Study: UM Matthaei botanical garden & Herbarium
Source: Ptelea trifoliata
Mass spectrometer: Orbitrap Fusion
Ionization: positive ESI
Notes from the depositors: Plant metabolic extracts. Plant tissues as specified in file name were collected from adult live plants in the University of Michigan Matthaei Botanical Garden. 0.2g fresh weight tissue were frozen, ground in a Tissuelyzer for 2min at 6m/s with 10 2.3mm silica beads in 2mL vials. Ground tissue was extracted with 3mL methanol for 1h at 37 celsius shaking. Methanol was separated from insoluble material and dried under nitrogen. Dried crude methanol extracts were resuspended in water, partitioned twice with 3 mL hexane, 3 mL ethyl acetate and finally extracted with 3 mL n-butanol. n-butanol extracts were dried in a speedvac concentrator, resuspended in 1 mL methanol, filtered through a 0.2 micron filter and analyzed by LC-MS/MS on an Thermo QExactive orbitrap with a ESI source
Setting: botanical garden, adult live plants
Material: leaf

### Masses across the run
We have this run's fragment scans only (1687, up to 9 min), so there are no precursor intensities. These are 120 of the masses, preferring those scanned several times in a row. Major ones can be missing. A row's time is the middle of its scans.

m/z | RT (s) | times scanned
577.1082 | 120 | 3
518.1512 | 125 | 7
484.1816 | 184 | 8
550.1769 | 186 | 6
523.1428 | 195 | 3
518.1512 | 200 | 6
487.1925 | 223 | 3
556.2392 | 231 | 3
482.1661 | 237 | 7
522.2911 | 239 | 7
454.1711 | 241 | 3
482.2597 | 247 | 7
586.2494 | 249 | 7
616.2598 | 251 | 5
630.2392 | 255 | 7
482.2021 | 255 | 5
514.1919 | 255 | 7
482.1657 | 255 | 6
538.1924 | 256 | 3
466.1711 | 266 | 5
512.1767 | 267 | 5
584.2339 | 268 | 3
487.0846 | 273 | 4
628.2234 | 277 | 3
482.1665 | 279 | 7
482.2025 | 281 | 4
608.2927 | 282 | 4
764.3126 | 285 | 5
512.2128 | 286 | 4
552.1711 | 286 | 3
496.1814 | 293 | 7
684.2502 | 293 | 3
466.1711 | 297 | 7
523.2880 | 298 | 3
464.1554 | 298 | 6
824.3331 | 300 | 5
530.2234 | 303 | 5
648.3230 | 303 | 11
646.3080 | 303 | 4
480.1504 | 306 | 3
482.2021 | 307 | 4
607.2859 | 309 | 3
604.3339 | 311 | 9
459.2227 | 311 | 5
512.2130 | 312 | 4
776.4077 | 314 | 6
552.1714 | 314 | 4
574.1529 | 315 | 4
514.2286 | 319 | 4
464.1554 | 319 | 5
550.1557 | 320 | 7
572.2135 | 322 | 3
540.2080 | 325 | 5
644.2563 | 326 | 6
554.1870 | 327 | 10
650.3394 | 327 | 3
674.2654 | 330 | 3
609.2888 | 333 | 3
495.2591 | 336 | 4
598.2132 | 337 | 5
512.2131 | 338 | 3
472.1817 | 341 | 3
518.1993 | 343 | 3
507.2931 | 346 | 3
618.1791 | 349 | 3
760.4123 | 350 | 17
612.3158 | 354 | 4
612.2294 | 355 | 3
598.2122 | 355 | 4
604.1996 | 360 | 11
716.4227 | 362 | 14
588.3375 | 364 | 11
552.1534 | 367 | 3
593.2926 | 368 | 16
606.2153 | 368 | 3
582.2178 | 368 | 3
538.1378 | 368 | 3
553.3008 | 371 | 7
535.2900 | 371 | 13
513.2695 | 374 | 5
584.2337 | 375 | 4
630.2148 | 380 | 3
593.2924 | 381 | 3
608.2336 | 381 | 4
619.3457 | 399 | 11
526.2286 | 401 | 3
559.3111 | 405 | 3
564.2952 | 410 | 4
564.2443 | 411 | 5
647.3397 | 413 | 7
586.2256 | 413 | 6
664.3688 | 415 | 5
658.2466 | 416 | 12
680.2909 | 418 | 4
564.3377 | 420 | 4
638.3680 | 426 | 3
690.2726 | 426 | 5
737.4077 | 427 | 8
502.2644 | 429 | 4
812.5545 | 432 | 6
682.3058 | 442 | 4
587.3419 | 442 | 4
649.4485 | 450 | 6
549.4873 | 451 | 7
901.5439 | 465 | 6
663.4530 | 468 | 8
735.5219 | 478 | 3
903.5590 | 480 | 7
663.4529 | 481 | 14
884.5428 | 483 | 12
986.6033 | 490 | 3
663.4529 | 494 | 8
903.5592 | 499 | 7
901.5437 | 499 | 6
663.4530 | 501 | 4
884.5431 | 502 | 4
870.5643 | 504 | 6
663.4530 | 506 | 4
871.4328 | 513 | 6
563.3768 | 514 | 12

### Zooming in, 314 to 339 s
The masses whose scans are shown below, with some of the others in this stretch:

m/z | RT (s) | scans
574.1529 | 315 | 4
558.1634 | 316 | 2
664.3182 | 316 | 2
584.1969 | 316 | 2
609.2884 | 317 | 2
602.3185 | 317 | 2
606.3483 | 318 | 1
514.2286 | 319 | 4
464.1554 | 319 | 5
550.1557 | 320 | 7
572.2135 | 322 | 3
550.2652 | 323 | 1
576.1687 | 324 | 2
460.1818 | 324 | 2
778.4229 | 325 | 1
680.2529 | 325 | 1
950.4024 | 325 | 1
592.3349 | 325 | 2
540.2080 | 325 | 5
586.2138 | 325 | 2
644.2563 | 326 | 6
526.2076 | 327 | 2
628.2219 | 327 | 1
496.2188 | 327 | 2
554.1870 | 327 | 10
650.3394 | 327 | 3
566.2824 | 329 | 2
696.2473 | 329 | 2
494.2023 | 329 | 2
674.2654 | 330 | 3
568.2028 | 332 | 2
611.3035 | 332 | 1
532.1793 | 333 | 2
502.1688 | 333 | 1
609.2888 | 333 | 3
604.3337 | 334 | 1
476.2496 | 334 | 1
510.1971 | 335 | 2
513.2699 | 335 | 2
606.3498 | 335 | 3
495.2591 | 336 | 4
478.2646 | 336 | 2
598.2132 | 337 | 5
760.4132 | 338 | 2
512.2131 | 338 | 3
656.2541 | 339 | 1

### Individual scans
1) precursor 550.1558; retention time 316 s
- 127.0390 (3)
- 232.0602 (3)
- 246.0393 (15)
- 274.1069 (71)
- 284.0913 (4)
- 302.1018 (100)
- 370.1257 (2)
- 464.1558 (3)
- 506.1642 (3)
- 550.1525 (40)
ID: Best ion formula, uncertain: C25H28NO13+.
Peak formulas, by exact mass:
- m/z 246.0393 C12H8NO5+
- m/z 274.1069 C15H16NO4+
- m/z 284.0913 C16H14NO4+
- m/z 302.1018 C16H16NO5+
- m/z 550.1525 precursor

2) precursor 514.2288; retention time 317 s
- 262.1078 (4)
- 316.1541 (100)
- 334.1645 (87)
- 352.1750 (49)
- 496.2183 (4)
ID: The ion is C24H36NO11+.
Peak formulas, by exact mass:
- m/z 316.1541 C18H22NO4+
- m/z 334.1645 C18H24NO5+
- m/z 352.1750 C18H26NO6+

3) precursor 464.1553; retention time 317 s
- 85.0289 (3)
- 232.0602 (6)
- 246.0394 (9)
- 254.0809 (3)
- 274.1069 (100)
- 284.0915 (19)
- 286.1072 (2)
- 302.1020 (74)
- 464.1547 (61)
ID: Best ion formula, uncertain: C22H26NO10+.
Peak formulas, by exact mass:
- m/z 232.0602 C12H10NO4+
- m/z 246.0394 C12H8NO5+
- m/z 274.1069 C15H16NO4+
- m/z 284.0915 C16H14NO4+
- m/z 302.1020 C16H16NO5+
- m/z 464.1547 precursor

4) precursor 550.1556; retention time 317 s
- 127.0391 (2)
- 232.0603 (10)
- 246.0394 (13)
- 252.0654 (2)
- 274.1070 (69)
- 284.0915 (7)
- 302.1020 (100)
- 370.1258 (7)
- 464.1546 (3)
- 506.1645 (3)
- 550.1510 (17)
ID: Best ion formula, uncertain: C25H28NO13+.
Peak formulas, by exact mass:
- m/z 232.0603 C12H10NO4+
- m/z 246.0394 C12H8NO5+
- m/z 274.1070 C15H16NO4+
- m/z 284.0915 C16H14NO4+
- m/z 302.1020 C16H16NO5+
- m/z 550.1510 precursor

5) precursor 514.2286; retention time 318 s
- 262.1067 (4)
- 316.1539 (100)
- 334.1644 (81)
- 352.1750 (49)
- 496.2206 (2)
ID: The ion is C24H36NO11+.
Peak formulas, by exact mass:
- m/z 316.1539 C18H22NO4+
- m/z 334.1644 C18H24NO5+
- m/z 352.1750 C18H26NO6+

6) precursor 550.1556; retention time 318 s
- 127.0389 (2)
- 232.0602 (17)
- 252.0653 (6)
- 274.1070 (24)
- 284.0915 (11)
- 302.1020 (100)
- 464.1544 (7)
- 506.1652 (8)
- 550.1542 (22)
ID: Best ion formula, uncertain: C25H28NO13+.
Peak formulas, by exact mass:
- m/z 232.0602 C12H10NO4+
- m/z 252.0653 C15H10NO3+
- m/z 274.1070 C15H16NO4+
- m/z 284.0915 C16H14NO4+
- m/z 302.1020 C16H16NO5+
- m/z 464.1544 C22H26NO10+ (C3H2O3 lost)
- m/z 506.1652 C24H28NO11+ (CO2 lost)
- m/z 550.1542 precursor

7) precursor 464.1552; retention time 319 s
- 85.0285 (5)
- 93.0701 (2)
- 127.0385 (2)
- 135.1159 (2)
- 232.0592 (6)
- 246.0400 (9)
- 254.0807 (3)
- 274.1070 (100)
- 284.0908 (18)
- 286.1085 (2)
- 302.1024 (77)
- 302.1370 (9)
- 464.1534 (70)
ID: Best ion formula, uncertain: C22H26NO10+.
Peak formulas, by exact mass:
- m/z 85.0285 C4H5O2+
- m/z 246.0400 C12H8NO5+
- m/z 274.1070 C15H16NO4+
- m/z 284.0908 C16H14NO4+
- m/z 302.1024 C16H16NO5+
- m/z 464.1534 precursor

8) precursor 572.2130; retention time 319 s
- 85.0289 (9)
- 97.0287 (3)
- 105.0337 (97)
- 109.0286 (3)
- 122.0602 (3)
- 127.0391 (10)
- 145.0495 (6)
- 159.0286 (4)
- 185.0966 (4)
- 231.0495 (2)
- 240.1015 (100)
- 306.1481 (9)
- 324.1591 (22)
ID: Candidate ion formulas, none certain: C29H34NO11+ 0.67. Under C29H34NO11+: fragment formulas: 324.1591 C20H22NO3+, 306.1481 C20H20NO2+, 240.1015 C15H14NO2+, 185.0966 C13H13O+, 159.0286 C6H7O5+, 145.0495 C6H9O4+, 127.0391 C6H7O3+, 105.0337 C7H5O+, 85.0289 C4H5O2+. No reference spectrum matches.

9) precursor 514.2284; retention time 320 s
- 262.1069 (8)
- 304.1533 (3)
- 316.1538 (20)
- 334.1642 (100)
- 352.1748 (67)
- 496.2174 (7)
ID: The ion is C24H36NO11+.
Peak formulas, by exact mass:
- m/z 262.1069 C14H16NO4+
- m/z 316.1538 C18H22NO4+
- m/z 334.1642 C18H24NO5+
- m/z 352.1748 C18H26NO6+
- m/z 496.2174 C24H34NO10+ (H2O lost)

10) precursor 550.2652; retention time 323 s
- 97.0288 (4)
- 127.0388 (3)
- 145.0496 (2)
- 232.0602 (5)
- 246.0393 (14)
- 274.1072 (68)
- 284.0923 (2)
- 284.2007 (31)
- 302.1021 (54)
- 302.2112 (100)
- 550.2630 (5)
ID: Best ion formula, uncertain: C28H40NO10+. This scan alone may not settle the call.
Candidates for C28H36O10 [M+NH4]+, with the chance of each:
- CCC1OC(=O)C(COCC(O)COc2ccc(C(C)(C)c3ccc(OCC(O)CO)cc3)cc2)OC1=O, p=0.15
- something else, p=0.85
Peak formulas, by exact mass:
- m/z 232.0602 C12H10NO4+
- m/z 246.0393 C12H8NO5+
- m/z 274.1072 C15H16NO4+
- m/z 284.2007 C19H26NO+
- m/z 302.1021 C16H16NO5+
- m/z 302.2112 C19H28NO2+
- m/z 550.2630 precursor

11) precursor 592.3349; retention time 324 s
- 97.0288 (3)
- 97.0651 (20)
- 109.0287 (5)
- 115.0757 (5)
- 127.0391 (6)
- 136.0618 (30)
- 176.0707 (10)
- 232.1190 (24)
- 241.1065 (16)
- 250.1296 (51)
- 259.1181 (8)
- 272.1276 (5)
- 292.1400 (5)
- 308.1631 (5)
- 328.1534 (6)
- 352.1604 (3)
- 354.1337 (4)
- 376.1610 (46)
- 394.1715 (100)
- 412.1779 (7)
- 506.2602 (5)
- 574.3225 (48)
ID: Small ions: 127.0391 C6H7O3+, 97.0651 C6H9O+. Formula: undetermined. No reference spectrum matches.

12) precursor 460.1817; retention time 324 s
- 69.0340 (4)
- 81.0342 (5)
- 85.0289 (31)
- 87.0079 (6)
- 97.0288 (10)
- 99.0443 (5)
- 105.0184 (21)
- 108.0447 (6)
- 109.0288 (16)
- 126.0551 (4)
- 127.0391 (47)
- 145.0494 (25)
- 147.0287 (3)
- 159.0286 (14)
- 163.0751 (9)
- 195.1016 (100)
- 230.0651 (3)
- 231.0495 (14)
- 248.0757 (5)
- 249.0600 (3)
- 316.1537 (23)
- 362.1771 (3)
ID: The ion is C20H30NO11+.
Peak formulas, by exact mass:
- m/z 81.0342 C5H5O+
- m/z 85.0289 C4H5O2+
- m/z 87.0079 C3H3O3+
- m/z 97.0288 C5H5O2+
- m/z 99.0443 C5H7O2+
- m/z 105.0184 C3H5O4+
- m/z 109.0288 C6H5O2+
- m/z 127.0391 C6H7O3+
- m/z 145.0494 C6H9O4+
- m/z 159.0286 C6H7O5+
- m/z 163.0751 C10H11O2+
- m/z 195.1016 C11H15O3+
- m/z 231.0495 C9H11O7+
- m/z 248.0757 C9H14NO7+
- m/z 316.1537 C18H22NO4+

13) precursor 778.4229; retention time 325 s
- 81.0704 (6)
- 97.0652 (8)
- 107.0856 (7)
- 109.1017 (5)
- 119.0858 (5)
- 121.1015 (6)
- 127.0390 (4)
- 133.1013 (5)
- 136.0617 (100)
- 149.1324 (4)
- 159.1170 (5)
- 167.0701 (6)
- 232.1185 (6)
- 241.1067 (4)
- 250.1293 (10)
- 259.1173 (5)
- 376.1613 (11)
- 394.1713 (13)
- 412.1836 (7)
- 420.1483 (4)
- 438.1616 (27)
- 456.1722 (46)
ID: Small ions: 121.1015 C9H13+, 119.0858 C9H11+, 109.1017 C8H13+, 107.0856 C8H11+, 97.0652 C6H9O+, 81.0704 C6H9+. Formula: undetermined. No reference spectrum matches.

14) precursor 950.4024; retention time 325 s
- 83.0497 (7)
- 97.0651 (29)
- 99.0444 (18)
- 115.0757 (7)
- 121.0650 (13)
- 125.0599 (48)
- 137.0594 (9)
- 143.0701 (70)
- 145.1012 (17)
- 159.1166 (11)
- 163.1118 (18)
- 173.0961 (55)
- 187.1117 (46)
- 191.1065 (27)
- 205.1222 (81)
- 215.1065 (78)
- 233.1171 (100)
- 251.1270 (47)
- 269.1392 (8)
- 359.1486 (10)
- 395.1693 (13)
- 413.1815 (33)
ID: Small ions: 159.1166 C12H15+, 145.1012 C11H13+, 125.0599 C7H9O2+, 121.0650 C8H9O+, 115.0757 C6H11O2+, 99.0444 C5H7O2+, 97.0651 C6H9O+, 83.0497 C5H7O+. Formula: undetermined. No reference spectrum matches.

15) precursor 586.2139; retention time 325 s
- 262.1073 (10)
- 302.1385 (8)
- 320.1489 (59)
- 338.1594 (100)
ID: Best ion formula, uncertain: C26H36NO14+. Another ion of the same compound would help confirm this.
Peak formulas, by exact mass:
- m/z 262.1073 C14H16NO4+
- m/z 302.1385 C17H20NO4+
- m/z 320.1489 C17H22NO5+
- m/z 338.1594 C17H24NO6+

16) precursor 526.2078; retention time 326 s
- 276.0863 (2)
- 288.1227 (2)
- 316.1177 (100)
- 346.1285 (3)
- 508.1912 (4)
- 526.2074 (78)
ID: Candidate ion formulas, none certain: C28H32NO9+ 0.73. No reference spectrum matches.

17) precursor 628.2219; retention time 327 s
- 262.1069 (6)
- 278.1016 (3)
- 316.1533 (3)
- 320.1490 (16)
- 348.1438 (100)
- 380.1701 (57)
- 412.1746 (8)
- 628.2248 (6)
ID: Candidate ion formulas, none certain: C28H38NO15+ 0.35. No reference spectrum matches.

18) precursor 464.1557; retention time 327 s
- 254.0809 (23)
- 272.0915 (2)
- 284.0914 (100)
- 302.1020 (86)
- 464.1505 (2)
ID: Best ion formula, uncertain: C22H26NO10+.
Peak formulas, by exact mass:
- m/z 254.0809 C15H12NO3+
- m/z 284.0914 C16H14NO4+
- m/z 302.1020 C16H16NO5+
- m/z 464.1505 precursor

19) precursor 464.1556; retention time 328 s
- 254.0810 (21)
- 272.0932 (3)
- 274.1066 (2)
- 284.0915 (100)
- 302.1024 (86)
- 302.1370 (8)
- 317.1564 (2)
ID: Best ion formula, uncertain: C22H26NO10+.
Peak formulas, by exact mass:
- m/z 254.0810 C15H12NO3+
- m/z 284.0915 C16H14NO4+
- m/z 302.1024 C16H16NO5+

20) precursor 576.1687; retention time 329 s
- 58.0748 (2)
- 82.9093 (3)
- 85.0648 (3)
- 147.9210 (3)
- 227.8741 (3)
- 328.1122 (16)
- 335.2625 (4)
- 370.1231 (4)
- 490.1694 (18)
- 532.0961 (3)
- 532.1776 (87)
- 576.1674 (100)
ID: C25H31NNaO13+; most likely C25H31NO13 as [M+Na]+. No structure assigned.
Peak formulas, by exact mass:
- m/z 490.1694 C22H29NNaO10+ (C3H2O3 lost)
- m/z 532.1776 C24H31NNaO11+ (CO2 lost)
- m/z 576.1674 precursor

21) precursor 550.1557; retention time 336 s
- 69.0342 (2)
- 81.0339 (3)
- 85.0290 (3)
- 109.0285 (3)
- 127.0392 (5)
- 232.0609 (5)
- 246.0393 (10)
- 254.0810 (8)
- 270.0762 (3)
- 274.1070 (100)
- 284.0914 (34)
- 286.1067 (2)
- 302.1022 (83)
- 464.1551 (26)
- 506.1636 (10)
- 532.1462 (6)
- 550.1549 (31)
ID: Best ion formula, uncertain: C25H28NO13+.
Peak formulas, by exact mass:
- m/z 127.0392 C6H7O3+
- m/z 232.0609 C12H10NO4+
- m/z 246.0393 C12H8NO5+
- m/z 254.0810 C15H12NO3+
- m/z 274.1070 C15H16NO4+
- m/z 284.0914 C16H14NO4+
- m/z 302.1022 C16H16NO5+
- m/z 464.1551 C22H26NO10+ (C3H2O3 lost)
- m/z 506.1636 C24H28NO11+ (CO2 lost)
- m/z 532.1462 C25H26NO12+ (H2O lost)
- m/z 550.1549 precursor

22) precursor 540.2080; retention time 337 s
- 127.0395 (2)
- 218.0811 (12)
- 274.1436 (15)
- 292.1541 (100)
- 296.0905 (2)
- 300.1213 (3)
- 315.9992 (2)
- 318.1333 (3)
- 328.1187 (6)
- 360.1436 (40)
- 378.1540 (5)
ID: C25H34NO12+; most likely C25H33NO12 as [M+H]+. No structure assigned.
Peak formulas, by exact mass:
- m/z 218.0811 C12H12NO3+
- m/z 274.1436 C16H20NO3+
- m/z 292.1541 C16H22NO4+
- m/z 328.1187 C18H18NO5+
- m/z 360.1436 C19H22NO6+
- m/z 378.1540 C19H24NO7+

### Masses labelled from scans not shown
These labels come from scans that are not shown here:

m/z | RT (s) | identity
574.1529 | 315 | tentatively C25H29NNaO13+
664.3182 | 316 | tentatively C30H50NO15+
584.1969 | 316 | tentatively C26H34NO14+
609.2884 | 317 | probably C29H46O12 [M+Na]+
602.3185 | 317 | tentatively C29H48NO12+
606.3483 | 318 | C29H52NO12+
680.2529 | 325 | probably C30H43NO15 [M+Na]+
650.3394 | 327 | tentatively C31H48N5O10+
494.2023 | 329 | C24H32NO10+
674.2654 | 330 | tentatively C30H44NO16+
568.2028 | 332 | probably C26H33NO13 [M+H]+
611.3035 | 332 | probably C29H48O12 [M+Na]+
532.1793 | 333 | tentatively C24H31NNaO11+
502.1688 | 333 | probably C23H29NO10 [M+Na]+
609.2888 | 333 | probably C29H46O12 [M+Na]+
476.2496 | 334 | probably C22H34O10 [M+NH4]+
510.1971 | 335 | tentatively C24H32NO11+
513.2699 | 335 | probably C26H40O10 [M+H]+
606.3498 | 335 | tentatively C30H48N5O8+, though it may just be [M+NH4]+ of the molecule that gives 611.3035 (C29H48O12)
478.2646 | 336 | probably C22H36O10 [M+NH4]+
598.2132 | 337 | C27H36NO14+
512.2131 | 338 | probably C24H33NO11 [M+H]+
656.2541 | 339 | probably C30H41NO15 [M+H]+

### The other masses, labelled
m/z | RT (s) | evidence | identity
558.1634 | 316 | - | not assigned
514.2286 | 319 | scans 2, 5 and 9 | C24H36NO11+
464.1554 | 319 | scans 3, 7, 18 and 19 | tentatively C22H26NO10+
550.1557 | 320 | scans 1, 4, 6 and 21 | tentatively C25H28NO13+
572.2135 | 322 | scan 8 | not assigned
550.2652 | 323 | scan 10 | tentatively C28H40NO10+
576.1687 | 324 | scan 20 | probably C25H31NO13 [M+Na]+
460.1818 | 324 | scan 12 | C20H30NO11+
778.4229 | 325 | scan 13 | not assigned
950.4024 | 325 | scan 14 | not assigned
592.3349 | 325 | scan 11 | not assigned
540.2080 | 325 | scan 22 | probably C25H33NO12 [M+H]+
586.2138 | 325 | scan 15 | tentatively C26H36NO14+
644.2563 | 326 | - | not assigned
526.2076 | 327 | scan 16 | not assigned
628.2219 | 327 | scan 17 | not assigned
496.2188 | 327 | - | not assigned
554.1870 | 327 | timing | probably [M+H]+ of the molecule that gives 576.1687 (C25H31NO13)
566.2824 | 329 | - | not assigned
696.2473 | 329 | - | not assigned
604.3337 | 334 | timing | probably [M+NH4]+ of the molecule that gives 609.2888 (C29H46O12)
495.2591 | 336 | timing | probably [M+H-H2O]+ of the molecule that gives 513.2699 (C26H40O10)
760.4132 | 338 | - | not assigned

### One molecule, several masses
- At 324 s, 2 masses probably come from one molecule, C25H31NO13: 576.1687 [M+Na]+ and 554.1870 [M+H]+.
- At 333 s, 2 masses probably come from one molecule, C29H46O12: 609.2888 [M+Na]+ and 604.3337 [M+NH4]+.
- At 335 s, 2 masses probably come from one molecule, C26H40O10: 513.2699 [M+H]+ and 495.2591 [M+H-H2O]+.